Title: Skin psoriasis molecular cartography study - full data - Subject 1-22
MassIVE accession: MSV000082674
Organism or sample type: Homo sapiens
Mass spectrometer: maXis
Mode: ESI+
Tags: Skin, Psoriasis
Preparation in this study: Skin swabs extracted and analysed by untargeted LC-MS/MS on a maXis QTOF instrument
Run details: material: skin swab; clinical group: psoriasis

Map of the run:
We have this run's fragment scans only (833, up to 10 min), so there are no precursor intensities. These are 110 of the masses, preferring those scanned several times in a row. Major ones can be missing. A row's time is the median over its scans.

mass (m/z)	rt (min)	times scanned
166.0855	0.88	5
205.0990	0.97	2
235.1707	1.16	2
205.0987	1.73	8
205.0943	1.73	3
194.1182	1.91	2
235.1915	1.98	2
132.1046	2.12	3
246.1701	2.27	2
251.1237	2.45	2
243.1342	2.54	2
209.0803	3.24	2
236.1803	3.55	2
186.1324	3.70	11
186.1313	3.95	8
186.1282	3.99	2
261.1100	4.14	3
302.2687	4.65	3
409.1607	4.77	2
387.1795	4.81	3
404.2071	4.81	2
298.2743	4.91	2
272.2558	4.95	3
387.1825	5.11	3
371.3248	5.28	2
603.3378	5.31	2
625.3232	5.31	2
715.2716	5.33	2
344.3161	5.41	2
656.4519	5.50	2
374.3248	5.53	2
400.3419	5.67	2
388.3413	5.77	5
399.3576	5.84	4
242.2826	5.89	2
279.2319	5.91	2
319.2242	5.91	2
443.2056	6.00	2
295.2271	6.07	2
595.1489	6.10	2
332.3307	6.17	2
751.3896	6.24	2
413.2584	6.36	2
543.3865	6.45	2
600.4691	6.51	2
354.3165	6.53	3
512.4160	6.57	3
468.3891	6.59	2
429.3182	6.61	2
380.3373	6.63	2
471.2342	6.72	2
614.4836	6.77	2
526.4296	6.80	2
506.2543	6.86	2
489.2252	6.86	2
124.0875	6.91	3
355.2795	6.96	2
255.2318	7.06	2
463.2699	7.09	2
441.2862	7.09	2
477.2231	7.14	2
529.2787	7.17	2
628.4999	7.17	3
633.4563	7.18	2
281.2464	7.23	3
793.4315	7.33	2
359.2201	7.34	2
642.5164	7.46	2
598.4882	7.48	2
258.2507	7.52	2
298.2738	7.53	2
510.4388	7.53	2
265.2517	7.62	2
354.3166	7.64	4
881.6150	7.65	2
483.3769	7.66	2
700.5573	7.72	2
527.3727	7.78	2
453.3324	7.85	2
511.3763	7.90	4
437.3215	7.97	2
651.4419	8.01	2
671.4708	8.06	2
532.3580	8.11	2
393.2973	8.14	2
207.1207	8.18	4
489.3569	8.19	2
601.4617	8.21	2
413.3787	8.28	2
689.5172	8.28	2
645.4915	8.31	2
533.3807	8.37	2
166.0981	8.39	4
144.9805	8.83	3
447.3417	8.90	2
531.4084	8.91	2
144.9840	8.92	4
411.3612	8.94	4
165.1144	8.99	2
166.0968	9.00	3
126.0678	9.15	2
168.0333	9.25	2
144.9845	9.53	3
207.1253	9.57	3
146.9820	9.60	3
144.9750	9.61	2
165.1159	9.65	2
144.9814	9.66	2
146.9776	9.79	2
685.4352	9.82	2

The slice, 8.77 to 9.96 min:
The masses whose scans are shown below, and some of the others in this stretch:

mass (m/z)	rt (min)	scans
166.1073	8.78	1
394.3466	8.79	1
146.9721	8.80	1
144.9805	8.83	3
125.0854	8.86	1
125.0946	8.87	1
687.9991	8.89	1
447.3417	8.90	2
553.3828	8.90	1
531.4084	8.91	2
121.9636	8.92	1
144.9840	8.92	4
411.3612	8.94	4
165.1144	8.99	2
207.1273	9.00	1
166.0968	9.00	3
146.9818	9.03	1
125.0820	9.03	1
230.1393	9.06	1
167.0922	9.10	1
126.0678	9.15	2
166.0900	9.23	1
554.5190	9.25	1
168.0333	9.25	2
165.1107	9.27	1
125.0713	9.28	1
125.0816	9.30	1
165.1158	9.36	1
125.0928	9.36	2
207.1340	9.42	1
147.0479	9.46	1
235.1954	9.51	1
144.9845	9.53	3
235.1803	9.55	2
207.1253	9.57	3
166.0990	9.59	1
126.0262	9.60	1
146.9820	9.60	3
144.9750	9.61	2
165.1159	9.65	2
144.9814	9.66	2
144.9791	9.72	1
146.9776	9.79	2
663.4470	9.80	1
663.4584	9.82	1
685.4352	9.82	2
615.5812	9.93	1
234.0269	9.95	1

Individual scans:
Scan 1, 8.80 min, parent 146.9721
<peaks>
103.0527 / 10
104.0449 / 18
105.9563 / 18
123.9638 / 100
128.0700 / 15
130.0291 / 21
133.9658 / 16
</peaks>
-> Likely inorganic or metal-containing ion. (p = 0.80)

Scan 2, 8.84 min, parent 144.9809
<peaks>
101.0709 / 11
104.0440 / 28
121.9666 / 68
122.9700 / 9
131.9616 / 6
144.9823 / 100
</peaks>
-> Ion formula probably C2H7ClO3P+. Some main peaks are unassigned, so the spectrum may be mixed.

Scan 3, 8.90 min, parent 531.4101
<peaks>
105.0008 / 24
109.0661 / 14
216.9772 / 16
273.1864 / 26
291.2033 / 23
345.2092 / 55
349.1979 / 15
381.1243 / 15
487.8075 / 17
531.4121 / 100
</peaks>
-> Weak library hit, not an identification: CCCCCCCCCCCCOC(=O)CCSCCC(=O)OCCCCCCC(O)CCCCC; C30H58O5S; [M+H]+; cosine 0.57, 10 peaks.

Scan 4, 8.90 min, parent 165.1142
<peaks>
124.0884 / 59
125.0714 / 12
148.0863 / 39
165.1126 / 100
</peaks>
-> Ion formula probably C8H13N4+. This scan alone may not settle the call.

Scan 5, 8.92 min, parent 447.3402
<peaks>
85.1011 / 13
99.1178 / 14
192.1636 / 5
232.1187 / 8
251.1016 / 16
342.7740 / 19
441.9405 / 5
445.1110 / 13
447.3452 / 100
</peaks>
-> Small ions: 99.1178 C7H15+, 85.1011 C6H13+.

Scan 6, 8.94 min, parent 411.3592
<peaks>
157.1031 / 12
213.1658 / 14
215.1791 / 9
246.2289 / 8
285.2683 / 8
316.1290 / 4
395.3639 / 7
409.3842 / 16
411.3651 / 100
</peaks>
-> Ion formula probably C29H47O+. This scan alone may not settle the call.

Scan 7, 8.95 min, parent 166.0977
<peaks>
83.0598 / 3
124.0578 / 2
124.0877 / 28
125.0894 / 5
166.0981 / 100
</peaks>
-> Ion formula probably C8H12N3O+. (p = 0.64).
Fragment ions:
166.0981 = C8H12N3O+ precursor
124.0877 = C6H10N3+
83.0598 = C4H7N2+

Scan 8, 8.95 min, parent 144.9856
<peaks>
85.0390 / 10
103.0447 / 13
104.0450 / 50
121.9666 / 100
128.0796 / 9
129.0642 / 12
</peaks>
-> Likely inorganic or metal-containing ion. (p = 0.80)

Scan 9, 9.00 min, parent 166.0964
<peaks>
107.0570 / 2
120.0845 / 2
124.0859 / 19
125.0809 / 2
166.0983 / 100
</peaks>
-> Ion C8H12N3O+, likely [M+H]+ of C8H11N3O; structure open. (p = 0.88).
Fragment ions:
166.0983 = C8H12N3O+ precursor
124.0859 = C6H10N3+

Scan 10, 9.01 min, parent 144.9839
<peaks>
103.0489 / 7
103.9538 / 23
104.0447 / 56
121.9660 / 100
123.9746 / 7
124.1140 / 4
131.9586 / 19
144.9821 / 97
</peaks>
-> Ion formula probably C5H2N2NaS+. This scan alone may not settle the call. Some main peaks are unassigned, so the spectrum may be mixed.

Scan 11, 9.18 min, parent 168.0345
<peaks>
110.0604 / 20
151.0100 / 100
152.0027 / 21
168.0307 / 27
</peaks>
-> [M+H]+ of C5H5N5S; best candidate, uncertain: 6-Thioguanine, Nc1nc(=S)c2[nH]cnc2[nH]1.

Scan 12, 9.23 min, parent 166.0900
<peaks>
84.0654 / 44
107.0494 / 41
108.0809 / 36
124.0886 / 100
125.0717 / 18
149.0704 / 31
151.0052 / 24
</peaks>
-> No annotation.

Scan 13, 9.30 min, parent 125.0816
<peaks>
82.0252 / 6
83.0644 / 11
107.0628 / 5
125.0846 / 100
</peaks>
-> Ion formula probably C5H9N4+. This scan alone may not settle the call.

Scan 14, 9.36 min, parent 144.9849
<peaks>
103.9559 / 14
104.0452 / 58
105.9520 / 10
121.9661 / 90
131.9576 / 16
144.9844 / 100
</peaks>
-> Likely inorganic or metal-containing ion. This scan alone may not settle the call. (p = 0.61)

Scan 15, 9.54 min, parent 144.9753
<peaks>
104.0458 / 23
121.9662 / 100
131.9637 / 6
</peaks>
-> Likely inorganic or metal-containing ion. (p = 0.80)

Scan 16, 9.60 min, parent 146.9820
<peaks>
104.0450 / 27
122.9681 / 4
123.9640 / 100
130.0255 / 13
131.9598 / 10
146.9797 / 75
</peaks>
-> Likely inorganic or metal-containing ion. (p = 0.80)

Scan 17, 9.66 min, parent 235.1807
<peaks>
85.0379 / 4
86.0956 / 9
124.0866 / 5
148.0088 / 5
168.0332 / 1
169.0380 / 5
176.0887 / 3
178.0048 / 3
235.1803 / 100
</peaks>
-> Ion formula probably C14H23N2O+. This scan alone may not settle the call.

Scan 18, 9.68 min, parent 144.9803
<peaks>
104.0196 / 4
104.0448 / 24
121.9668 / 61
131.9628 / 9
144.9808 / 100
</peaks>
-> Ion formula probably C2H7ClO3P+. This scan alone may not settle the call.

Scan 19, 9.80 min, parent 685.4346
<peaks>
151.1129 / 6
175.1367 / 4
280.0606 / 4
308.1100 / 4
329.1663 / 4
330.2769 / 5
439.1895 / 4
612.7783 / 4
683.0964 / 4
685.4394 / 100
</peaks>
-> Composition C42H63NaO4P+; not identified further. This ion alone may not settle the call.

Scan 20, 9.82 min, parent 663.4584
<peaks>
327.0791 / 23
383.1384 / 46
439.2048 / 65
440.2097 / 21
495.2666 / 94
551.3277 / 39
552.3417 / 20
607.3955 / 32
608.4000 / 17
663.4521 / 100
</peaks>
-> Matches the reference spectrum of Tris(2,4-di-tert-butylphenyl)phosphate. Formula C42H63O4P, ion [M+H]+, structure CC(C)(C)c1ccc(OP(=O)(Oc2ccc(C(C)(C)C)cc2C(C)(C)C)Oc2ccc(C(C)(C)C)cc2C(C)(C)C)c(C(C)(C)C)c1. Class: Organic acids and derivatives / Organic phosphoric acids and derivatives.
Fragment ions:
663.4521 = C42H64O4P+ precursor
608.4000 = C38H57O4P+•
551.3277 = C34H48O4P+
495.2666 = C30H40O4P+
439.2048 = C26H32O4P+
383.1384 = C22H24O4P+

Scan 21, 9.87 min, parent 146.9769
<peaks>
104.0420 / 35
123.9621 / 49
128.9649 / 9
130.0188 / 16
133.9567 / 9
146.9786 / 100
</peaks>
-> Likely inorganic or metal-containing ion. This scan alone may not settle the call. (p = 0.57)

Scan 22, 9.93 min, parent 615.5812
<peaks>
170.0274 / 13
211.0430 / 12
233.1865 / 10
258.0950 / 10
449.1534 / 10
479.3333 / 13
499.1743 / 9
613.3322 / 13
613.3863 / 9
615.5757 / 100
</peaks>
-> Composition C38H76N2NaO2+; not identified further. This ion alone may not settle the call.

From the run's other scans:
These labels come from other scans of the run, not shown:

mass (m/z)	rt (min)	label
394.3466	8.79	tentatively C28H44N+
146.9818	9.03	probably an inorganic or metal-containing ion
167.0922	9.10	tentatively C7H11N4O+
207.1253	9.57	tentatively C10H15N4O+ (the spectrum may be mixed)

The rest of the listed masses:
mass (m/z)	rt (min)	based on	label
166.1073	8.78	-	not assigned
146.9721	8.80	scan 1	probably an inorganic or metal-containing ion
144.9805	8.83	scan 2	tentatively C2H7ClO3P+ (the spectrum may be mixed)
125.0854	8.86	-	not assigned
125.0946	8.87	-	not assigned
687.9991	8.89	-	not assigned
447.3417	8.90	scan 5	not assigned
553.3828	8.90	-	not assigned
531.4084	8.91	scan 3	not assigned
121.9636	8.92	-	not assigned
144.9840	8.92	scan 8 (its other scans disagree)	probably an inorganic or metal-containing ion
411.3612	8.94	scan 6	tentatively C29H47O+
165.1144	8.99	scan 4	tentatively C8H13N4+
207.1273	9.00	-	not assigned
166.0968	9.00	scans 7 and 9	probably C8H11N3O [M+H]+
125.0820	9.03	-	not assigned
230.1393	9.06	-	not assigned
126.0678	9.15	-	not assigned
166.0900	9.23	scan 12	not assigned
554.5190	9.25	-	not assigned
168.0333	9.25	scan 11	tentatively 6-Thioguanine, C5H5N5S [M+H]+
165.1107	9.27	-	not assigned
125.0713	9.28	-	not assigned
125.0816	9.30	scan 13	tentatively C5H9N4+
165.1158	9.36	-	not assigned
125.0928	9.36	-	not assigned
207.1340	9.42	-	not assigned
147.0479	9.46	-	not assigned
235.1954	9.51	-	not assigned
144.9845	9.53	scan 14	probably an inorganic or metal-containing ion
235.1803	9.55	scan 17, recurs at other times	tentatively C14H23N2O+ (perhaps background, or a peak's tail)
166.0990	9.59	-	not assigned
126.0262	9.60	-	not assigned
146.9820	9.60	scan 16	probably an inorganic or metal-containing ion
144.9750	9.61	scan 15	probably an inorganic or metal-containing ion
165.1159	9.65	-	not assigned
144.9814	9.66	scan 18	tentatively C2H7ClO3P+
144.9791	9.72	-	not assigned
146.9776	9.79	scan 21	probably an inorganic or metal-containing ion
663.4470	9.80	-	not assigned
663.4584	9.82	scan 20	putatively Tris(2,4-di-tert-butylphenyl)phosphate, C42H63O4P [M+H]+, usually a lab contaminant
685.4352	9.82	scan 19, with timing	probably [M+Na]+ of the molecule that gives 663.4584 (putatively Tris(2,4-di-tert-butylphenyl)phosphate), usually a lab contaminant
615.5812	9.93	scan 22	probably C38H76N2NaO2+
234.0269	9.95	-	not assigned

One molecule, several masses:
- At 9.82 min, 2 masses probably come from one molecule, putatively Tris(2,4-di-tert-butylphenyl)phosphate (C42H63O4P), usually a lab contaminant: 663.4584 [M+H]+ and 685.4352 [M+Na]+.